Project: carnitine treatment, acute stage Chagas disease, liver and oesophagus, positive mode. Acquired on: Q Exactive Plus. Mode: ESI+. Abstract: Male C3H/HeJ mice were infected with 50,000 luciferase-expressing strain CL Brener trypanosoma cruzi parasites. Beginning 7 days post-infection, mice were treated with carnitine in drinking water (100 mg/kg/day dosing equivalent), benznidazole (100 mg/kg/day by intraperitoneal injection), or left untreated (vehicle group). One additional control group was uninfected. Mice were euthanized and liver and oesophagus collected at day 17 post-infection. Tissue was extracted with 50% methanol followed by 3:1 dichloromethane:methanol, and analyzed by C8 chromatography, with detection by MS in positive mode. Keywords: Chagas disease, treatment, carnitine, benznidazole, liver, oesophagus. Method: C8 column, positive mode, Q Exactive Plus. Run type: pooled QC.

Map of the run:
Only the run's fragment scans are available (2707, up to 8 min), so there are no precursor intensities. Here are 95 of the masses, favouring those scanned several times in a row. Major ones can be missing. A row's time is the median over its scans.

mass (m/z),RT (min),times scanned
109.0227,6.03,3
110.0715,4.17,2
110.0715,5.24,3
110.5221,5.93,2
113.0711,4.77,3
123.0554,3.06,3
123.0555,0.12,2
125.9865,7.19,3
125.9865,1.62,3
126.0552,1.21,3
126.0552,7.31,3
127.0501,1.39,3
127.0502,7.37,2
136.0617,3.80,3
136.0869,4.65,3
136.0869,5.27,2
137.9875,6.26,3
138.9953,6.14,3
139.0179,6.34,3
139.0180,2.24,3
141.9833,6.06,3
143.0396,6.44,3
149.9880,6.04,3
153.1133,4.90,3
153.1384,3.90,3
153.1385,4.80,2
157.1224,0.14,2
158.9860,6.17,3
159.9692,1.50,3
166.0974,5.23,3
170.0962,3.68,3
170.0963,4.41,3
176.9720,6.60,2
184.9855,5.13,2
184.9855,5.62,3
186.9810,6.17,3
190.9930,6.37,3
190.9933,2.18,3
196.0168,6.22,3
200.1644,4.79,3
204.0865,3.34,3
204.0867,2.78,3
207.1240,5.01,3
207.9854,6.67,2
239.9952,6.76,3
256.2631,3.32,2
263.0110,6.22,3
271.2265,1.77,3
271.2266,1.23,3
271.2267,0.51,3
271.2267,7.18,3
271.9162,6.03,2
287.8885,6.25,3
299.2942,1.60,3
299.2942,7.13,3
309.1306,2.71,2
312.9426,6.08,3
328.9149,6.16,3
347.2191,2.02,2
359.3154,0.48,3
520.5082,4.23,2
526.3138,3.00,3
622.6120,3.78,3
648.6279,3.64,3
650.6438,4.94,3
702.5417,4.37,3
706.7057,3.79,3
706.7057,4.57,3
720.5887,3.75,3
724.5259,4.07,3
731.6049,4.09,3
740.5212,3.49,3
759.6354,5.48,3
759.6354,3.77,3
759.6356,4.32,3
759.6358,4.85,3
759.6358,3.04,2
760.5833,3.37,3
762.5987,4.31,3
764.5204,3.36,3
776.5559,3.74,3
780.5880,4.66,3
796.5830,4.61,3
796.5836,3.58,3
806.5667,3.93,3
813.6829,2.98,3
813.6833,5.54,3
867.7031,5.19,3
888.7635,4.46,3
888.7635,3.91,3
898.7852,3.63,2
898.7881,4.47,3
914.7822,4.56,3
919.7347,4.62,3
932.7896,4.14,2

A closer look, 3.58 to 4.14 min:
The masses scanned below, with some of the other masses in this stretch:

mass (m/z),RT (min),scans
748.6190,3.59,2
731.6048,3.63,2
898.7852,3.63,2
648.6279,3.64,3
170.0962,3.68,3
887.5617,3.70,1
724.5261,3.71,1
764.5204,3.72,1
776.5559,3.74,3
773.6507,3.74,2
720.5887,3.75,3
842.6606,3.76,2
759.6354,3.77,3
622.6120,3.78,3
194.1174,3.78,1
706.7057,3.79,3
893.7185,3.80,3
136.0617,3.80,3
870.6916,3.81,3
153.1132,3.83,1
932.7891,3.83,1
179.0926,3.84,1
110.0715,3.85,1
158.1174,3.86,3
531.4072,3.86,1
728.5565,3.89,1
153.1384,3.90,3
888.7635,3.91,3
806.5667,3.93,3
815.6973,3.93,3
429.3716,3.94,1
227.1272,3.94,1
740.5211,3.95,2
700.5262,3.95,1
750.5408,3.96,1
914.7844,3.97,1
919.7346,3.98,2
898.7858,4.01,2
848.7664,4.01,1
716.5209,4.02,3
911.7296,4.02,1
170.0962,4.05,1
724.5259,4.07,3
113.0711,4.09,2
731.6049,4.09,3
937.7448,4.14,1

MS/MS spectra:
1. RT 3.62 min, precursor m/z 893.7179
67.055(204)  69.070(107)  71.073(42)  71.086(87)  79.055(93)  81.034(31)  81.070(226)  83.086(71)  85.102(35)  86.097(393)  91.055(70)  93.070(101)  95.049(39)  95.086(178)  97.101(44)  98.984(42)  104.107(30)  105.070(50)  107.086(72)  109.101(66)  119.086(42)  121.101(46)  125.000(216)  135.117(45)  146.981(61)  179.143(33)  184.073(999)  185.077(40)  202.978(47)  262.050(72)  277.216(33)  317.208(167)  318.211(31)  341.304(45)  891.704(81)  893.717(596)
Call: Fragments with one fitting formula: 109.101 C8H13+, 107.086 C8H11+, 95.086 C7H11+, 93.070 C7H9+, 91.055 C7H7+, 86.097 C5H12N+, 83.086 C6H11+, 81.070 C6H9+, 79.055 C6H7+, 71.086 C5H11+, 69.070 C5H9+, 67.055 C5H7+. Formula: undetermined. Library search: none.

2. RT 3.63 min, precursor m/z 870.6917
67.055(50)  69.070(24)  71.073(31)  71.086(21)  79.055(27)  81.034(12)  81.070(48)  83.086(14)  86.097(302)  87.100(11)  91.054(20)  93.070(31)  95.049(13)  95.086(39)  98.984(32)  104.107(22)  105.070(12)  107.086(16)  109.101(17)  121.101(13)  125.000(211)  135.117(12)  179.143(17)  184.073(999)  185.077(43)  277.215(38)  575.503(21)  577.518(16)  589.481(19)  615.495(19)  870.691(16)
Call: Fragments are those of a phosphatidylcholine. Mass fits PC 42:2, C50H96NO8P, as [M+H]+.
Fragment ions:
67.055 C5H7+
81.070 C6H9+
86.097 C5H12N+
125.000 C2H6O4P+
184.073 C5H15NO4P+
870.691 C50H97NO8P+ (precursor)

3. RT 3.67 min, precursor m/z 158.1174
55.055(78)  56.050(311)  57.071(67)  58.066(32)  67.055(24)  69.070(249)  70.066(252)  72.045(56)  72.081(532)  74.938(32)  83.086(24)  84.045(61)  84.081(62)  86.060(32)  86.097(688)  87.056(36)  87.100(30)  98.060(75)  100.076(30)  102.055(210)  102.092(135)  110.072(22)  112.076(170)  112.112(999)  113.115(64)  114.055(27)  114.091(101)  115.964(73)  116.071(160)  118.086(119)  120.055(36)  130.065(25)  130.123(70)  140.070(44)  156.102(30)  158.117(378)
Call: Ion C8H16NO2+, likely [M+H]+ of C8H15NO2; structure open.
Possible structures for C8H15NO2 [M+H]+ (probability):
2-(ethenylamino)-4-methylpentanoic acid, C=CNC(CC(C)C)C(=O)O 13%
2-methyl-4-(2-methylpropyl)-1,3-oxazolidin-5-one, CC(C)CC1NC(C)OC1=O 4%
none of these 83%
Fragment ions:
55.055 C4H7+ (loss of C4H9NO2)
56.050 C3H6N+ (loss of C5H10O2)
57.071 C4H9+ (loss of C4H7NO2)
69.070 C5H9+ (loss of C3H7NO2)
70.066 C4H8N+ (loss of C4H8O2)
72.045 C3H6NO+ (loss of C5H10O)
72.081 C4H10N+ (loss of C4H6O2)
84.045 C4H6NO+ (loss of C4H10O)
84.081 C5H10N+ (loss of C3H6O2)
86.097 C5H12N+ (loss of C3H4O2)
98.060 C5H8NO+ (loss of C3H8O)
102.055 C4H8NO2+ (loss of C4H8)
102.092 C5H12NO+ (loss of C3H4O)
112.076 C6H10NO+ (loss of C2H6O)
112.112 C7H14N+ (loss of CH2O2)
114.091 C6H12NO+ (loss of C2H4O)
116.071 C5H10NO2+ (loss of C3H6)
118.086 C5H12NO2+ (loss of C3H4)
130.123 C7H16NO+ (loss of CO)
158.117 C8H16NO2+ (precursor)

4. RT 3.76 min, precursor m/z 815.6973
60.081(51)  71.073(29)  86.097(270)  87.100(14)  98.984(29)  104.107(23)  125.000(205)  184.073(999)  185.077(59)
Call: Fragments are those of a sphingomyelin. Mass fits SM 42:1;O2, C47H95N2O6P, as [M+H]+. Sum composition; the individual chains are not resolved.
Fragment ions:
60.081 C3H10N+
86.097 C5H12N+
125.000 C2H6O4P+
184.073 C5H15NO4P+

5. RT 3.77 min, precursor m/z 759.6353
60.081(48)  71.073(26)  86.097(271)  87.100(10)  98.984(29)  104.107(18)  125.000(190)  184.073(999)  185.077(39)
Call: Lipid: SM 38:1;O2 (C43H87N2O6P, [M+H]+).
Fragment ions:
60.081 C3H10N+
86.097 C5H12N+
125.000 C2H6O4P+
184.073 C5H15NO4P+

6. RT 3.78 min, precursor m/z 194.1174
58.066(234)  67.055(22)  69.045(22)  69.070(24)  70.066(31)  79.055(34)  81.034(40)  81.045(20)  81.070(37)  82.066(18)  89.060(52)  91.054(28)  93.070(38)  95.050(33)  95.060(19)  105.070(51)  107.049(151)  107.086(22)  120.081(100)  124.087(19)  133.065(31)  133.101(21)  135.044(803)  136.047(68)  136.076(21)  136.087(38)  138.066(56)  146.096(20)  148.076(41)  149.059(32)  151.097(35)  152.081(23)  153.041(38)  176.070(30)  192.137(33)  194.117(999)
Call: The ion is C11H16NO2+.
Fragment ions:
58.066 C3H8N+ (loss of C8H8O2)
79.055 C6H7+ (loss of C5H9NO2)
81.034 C5H5O+ (loss of C6H11NO)
81.070 C6H9+ (loss of C5H7NO2)
93.070 C7H9+ (loss of C4H7NO2)
95.050 C6H7O+ (loss of C5H9NO)
105.070 C8H9+ (loss of C3H7NO2)
107.049 C7H7O+ (loss of C4H9NO)
120.081 C8H10N+ (loss of C3H6O2)
135.044 C8H7O2+ (loss of C3H9N)
148.076 C9H10NO+ (loss of C2H6O)
194.117 C11H16NO2+ (precursor)

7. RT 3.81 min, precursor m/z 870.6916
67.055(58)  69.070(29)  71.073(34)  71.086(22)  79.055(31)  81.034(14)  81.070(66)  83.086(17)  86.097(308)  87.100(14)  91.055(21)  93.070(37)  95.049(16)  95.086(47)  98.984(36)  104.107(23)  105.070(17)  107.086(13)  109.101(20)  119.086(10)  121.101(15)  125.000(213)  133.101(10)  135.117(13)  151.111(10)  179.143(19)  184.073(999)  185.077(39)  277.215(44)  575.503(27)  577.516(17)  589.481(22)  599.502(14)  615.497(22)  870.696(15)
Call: Fragments are those of a phosphatidylcholine. Mass fits PC 42:2, C50H96NO8P, as [M+H]+.
Fragment ions:
67.055 C5H7+
81.070 C6H9+
86.097 C5H12N+
95.086 C7H11+
125.000 C2H6O4P+
184.073 C5H15NO4P+
870.696 C50H97NO8P+ (precursor)

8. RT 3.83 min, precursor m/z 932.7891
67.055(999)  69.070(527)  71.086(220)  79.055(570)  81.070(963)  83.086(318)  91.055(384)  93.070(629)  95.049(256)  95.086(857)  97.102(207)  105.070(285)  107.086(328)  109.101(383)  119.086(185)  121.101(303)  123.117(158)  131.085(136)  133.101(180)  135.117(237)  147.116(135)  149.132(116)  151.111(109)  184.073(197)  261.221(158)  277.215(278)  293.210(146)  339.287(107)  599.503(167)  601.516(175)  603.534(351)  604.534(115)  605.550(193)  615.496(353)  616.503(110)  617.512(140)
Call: Tentative composition C57H106NO8+.
Fragment ions:
67.055 C5H7+
69.070 C5H9+
71.086 C5H11+
79.055 C6H7+
81.070 C6H9+
83.086 C6H11+
91.055 C7H7+
93.070 C7H9+
95.049 C6H7O+
95.086 C7H11+
97.102 C7H13+
105.070 C8H9+
107.086 C8H11+
109.101 C8H13+
119.086 C9H11+
121.101 C9H13+
123.117 C9H15+
131.085 C10H11+
133.101 C10H13+
135.117 C10H15+
147.116 C11H15+
149.132 C11H17+
151.111 C10H15O+
599.503 C39H67O4+
603.534 C39H71O4+
605.550 C39H73O4+

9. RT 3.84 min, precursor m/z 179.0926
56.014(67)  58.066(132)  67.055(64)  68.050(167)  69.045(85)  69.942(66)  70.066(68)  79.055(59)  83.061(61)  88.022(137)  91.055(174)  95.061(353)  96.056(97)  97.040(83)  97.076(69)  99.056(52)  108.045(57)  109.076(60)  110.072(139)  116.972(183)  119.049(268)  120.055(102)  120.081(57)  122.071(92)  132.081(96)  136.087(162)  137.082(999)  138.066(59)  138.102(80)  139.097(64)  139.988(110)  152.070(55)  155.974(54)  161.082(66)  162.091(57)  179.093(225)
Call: The ion is C8H11N4O+.
Fragment ions:
56.014 C2H2NO+ (loss of C6H9N3)
58.066 C3H8N+ (loss of C5H3N3O)
67.055 C5H7+ (loss of C3H4N4O)
68.050 C4H6N+ (loss of C4H5N3O)
69.045 C3H5N2+ (loss of C5H6N2O)
70.066 C4H8N+ (loss of C4H3N3O)
79.055 C6H7+ (loss of C2H4N4O)
83.061 C4H7N2+ (loss of C4H4N2O)
95.061 C5H7N2+ (loss of C3H4N2O)
96.056 C4H6N3+ (loss of C4H5NO)
97.040 C4H5N2O+ (loss of C4H6N2)
97.076 C5H9N2+ (loss of C3H2N2O)
99.056 C4H7N2O+ (loss of C4H4N2)
108.045 C6H6NO+ (loss of C2H5N3)
109.076 C6H9N2+ (loss of C2H2N2O)
110.072 C5H8N3+ (loss of C3H3NO)
122.071 C6H8N3+ (loss of C2H3NO)
136.087 C7H10N3+ (loss of HNCO)
137.082 C6H9N4+ (loss of C2H2O)
138.066 C6H8N3O+ (loss of C2H3N)
161.082 C8H9N4+ (loss of H2O)
179.093 C8H11N4O+ (precursor)

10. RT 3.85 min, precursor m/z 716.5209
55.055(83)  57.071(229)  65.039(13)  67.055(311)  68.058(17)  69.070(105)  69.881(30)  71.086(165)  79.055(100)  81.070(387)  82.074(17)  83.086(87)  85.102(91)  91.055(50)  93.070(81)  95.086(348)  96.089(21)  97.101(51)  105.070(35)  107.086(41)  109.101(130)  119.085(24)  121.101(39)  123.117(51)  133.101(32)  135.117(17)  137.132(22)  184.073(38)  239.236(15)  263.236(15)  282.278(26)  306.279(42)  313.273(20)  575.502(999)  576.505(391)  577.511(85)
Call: Lipid: PE 34:2 (C39H74NO8P, [M+H]+).
Fragment ions:
55.055 C4H7+
57.071 C4H9+
67.055 C5H7+
69.070 C5H9+
71.086 C5H11+
79.055 C6H7+
81.070 C6H9+
83.086 C6H11+
85.102 C6H13+
91.055 C7H7+
93.070 C7H9+
95.086 C7H11+
97.101 C7H13+
107.086 C8H11+
109.101 C8H13+
123.117 C9H15+
306.279 C20H36NO+

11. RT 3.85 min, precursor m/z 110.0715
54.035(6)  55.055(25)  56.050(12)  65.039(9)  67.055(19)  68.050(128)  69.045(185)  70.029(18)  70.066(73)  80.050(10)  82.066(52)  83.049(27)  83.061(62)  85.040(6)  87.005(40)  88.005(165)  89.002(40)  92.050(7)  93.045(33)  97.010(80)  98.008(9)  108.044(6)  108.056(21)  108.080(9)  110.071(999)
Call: The ion is C5H8N3+.
Fragment ions:
55.055 C4H7+ (loss of CHN3)
56.050 C3H6N+ (loss of C2H2N2)
68.050 C4H6N+ (loss of CH2N2)
69.045 C3H5N2+ (loss of C2H3N)
70.066 C4H8N+ (loss of CN2)
83.061 C4H7N2+ (loss of HCN)
93.045 C5H5N2+ (loss of NH3)
110.071 C5H8N3+ (precursor)

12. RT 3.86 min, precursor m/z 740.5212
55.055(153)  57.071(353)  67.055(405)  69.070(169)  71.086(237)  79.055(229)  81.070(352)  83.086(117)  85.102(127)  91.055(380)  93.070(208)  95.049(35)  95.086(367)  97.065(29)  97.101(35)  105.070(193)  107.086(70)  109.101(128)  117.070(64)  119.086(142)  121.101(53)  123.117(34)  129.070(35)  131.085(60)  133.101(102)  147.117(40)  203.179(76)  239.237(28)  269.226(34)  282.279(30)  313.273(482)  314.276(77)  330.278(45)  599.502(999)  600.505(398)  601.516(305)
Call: [M+H]+ of PE 36:4, C41H74NO8P (rule-based lipid annotation).
Fragment ions:
55.055 C4H7+
57.071 C4H9+
67.055 C5H7+
69.070 C5H9+
71.086 C5H11+
79.055 C6H7+
81.070 C6H9+
83.086 C6H11+
85.102 C6H13+
91.055 C7H7+
93.070 C7H9+
95.086 C7H11+
105.070 C8H9+
107.086 C8H11+
109.101 C8H13+
117.070 C9H9+
119.086 C9H11+
121.101 C9H13+
131.085 C10H11+
133.101 C10H13+

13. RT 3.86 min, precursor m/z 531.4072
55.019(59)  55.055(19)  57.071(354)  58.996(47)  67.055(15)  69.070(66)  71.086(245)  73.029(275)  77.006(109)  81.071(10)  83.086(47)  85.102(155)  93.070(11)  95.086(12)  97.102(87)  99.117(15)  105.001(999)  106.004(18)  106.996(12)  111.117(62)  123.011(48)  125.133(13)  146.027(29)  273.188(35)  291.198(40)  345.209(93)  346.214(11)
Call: [M+H]+ of C30H58O5S; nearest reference CCCCCCCCCCCCOC(=O)CCSCCC(=O)OCCCCCCC(O)CCCCC, or a close isomer. The spectrum does not place double bonds or branches. Compound class: Carboxylic acids and derivatives.
Fragment ions:
71.086 C5H11+
73.029 C3H5O2+
77.006 C2H5OS+
83.086 C6H11+
85.102 C6H13+
97.102 C7H13+
99.117 C7H15+
105.001 C3H5O2S+
111.117 C8H15+
123.011 C3H7O3S+
125.133 C9H17+

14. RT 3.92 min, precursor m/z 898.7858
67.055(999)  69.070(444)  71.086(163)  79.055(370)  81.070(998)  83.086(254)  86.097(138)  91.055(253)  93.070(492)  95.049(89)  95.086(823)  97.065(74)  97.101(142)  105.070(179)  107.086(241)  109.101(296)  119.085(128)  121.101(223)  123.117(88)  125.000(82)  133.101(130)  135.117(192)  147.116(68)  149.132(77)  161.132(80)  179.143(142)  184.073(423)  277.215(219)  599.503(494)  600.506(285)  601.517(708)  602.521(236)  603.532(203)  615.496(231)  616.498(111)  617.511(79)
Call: Precursor ion composition C57H104NO6+; no structure assigned.
Fragment ions:
67.055 C5H7+
69.070 C5H9+
71.086 C5H11+
79.055 C6H7+
81.070 C6H9+
83.086 C6H11+
86.097 C5H12N+
91.055 C7H7+
93.070 C7H9+
95.049 C6H7O+
95.086 C7H11+
97.065 C6H9O+
97.101 C7H13+
105.070 C8H9+
107.086 C8H11+
109.101 C8H13+
119.085 C9H11+
121.101 C9H13+
123.117 C9H15+
133.101 C10H13+
135.117 C10H15+
147.116 C11H15+
149.132 C11H17+
161.132 C12H17+
179.143 C12H19O+
599.503 C39H67O4+

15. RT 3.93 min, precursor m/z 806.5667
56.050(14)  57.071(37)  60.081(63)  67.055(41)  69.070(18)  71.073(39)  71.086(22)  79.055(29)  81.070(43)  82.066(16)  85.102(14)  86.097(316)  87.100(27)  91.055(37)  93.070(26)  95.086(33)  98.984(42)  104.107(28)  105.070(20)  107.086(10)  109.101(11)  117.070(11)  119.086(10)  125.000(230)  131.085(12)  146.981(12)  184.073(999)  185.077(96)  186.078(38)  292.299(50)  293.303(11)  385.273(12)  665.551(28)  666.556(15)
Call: Fragments are those of a phosphatidylcholine. Mass fits PC 38:6, C46H80NO8P, as [M+H]+.
Fragment ions:
60.081 C3H10N+
67.055 C5H7+
81.070 C6H9+
86.097 C5H12N+
98.984 H4O4P+
125.000 C2H6O4P+
184.073 C5H15NO4P+

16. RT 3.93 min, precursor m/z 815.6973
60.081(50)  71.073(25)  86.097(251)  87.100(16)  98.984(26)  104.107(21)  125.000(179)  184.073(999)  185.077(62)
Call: Level 3: SM 42:1;O2 | C47H95N2O6P | [M+H]+.
Fragment ions:
60.081 C3H10N+
86.097 C5H12N+
125.000 C2H6O4P+
184.073 C5H15NO4P+

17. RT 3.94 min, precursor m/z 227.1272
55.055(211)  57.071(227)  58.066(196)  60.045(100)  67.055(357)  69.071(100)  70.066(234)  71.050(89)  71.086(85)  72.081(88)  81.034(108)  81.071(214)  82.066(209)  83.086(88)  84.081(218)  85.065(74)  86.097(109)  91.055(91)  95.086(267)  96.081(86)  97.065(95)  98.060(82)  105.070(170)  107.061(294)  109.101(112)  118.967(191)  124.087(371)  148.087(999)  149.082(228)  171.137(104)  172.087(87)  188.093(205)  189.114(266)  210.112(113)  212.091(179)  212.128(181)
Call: Losses from the precursor: C6H6 to 149.082, C5H8O4 to 95.086, C6H10O4 to 81.071. Fragments with one fitting formula: 172.087 C10H10N3+, 124.087 C6H10N3+, 109.101 C8H13+, 107.061 C6H7N2+, 105.070 C8H9+, 97.065 C6H9O+, 96.081 C6H10N+, 95.086 C7H11+, 91.055 C7H7+, 86.097 C5H12N+, 85.065 C5H9O+, 84.081 C5H10N+, 83.086 C6H11+, 82.066 C5H8N+, 81.071 C6H9+, 81.034 C5H5O+, 72.081 C4H10N+, 71.086 C5H11+, 71.050 C4H7O+, 70.066 C4H8N+, 69.071 C5H9+, 67.055 C5H7+, 60.045 C2H6NO+, 58.066 C3H8N+, 57.071 C4H9+, 55.055 C4H7+. Often a marker: 84.081 (lysine or pipecolate immonium), 70.066 (proline immonium); isomers are possible. Formula: undetermined. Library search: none.

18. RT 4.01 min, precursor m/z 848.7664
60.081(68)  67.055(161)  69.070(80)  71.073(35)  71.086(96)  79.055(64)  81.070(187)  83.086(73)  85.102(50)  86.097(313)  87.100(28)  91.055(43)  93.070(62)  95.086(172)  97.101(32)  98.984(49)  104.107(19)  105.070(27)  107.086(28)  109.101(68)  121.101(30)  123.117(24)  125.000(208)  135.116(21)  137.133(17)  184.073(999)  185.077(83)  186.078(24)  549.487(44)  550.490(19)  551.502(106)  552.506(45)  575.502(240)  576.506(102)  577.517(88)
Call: Formula only (level 4): ion C53H102NO6+; adduct uncertain.
Fragment ions:
60.081 C3H10N+
67.055 C5H7+
69.070 C5H9+
71.086 C5H11+
79.055 C6H7+
81.070 C6H9+
83.086 C6H11+
85.102 C6H13+
86.097 C5H12N+
91.055 C7H7+
93.070 C7H9+
95.086 C7H11+
109.101 C8H13+
549.487 C35H65O4+

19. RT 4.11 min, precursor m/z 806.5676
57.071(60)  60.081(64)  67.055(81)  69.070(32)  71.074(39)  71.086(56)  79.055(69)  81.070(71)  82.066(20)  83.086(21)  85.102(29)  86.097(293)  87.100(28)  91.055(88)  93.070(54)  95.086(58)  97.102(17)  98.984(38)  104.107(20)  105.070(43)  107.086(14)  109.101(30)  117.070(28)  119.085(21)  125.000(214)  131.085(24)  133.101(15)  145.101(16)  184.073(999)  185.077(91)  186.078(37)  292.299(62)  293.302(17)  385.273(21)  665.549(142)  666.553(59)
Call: The ion is C46H81NO8P+. Class: Glycerophospholipids.
Fragment ions:
57.071 C4H9+
60.081 C3H10N+
67.055 C5H7+
71.086 C5H11+
79.055 C6H7+
81.070 C6H9+
86.097 C5H12N+
91.055 C7H7+
93.070 C7H9+
95.086 C7H11+
105.070 C8H9+
125.000 C2H6O4P+
184.073 C5H15NO4P+

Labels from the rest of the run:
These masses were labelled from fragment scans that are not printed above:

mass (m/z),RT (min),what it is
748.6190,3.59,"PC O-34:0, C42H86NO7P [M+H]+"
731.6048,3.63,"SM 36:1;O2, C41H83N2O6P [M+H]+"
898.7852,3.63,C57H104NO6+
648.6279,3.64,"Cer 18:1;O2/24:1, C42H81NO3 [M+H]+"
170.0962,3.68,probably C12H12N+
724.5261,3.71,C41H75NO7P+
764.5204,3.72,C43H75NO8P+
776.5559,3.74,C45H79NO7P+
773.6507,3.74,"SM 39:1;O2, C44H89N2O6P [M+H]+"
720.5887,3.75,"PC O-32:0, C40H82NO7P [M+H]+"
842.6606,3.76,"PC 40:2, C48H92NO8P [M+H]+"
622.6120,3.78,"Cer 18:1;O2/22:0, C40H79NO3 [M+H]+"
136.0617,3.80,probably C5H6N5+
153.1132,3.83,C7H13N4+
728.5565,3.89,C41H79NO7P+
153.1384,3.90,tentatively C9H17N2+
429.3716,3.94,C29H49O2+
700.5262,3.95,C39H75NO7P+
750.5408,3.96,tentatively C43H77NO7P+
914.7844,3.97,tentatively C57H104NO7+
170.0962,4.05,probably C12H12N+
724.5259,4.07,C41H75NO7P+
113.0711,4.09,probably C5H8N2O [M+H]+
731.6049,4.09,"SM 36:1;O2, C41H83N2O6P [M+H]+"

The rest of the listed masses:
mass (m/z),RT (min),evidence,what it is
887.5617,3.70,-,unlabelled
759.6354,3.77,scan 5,"SM 38:1;O2, C43H87N2O6P [M+H]+"
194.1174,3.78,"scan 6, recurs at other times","C11H16NO2+ (perhaps background, or a peak's tail)"
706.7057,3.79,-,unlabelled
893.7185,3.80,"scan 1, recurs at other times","unlabelled (perhaps background, or a peak's tail)"
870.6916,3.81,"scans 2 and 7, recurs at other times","PC 42:2, C50H96NO8P [M+H]+ (perhaps background, or a peak's tail)"
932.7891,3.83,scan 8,tentatively C57H106NO8+
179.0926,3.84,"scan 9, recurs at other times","C8H11N4O+ (perhaps background, or a peak's tail)"
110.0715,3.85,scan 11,C5H8N3+
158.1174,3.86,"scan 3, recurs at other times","probably C8H15NO2 [M+H]+ (perhaps background, or a peak's tail)"
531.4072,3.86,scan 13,"tentatively CCCCCCCCCCCCOC(=O)CCSCCC(=O)OCCCCCCC(O)CCCCC or an isomer, C30H58O5S [M+H]+, usually a lab contaminant"
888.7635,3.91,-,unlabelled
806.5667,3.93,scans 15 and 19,"PC 38:6, C46H80NO8P [M+H]+"
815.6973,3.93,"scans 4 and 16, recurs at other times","SM 42:1;O2, C47H95N2O6P [M+H]+ (perhaps background, or a peak's tail)"
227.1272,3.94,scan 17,unlabelled
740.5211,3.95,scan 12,"PE 36:4, C41H74NO8P [M+H]+"
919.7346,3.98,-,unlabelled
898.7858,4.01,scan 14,C57H104NO6+
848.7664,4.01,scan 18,C53H102NO6+
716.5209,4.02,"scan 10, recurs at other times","PE 34:2, C39H74NO8P [M+H]+ (perhaps background, or a peak's tail)"
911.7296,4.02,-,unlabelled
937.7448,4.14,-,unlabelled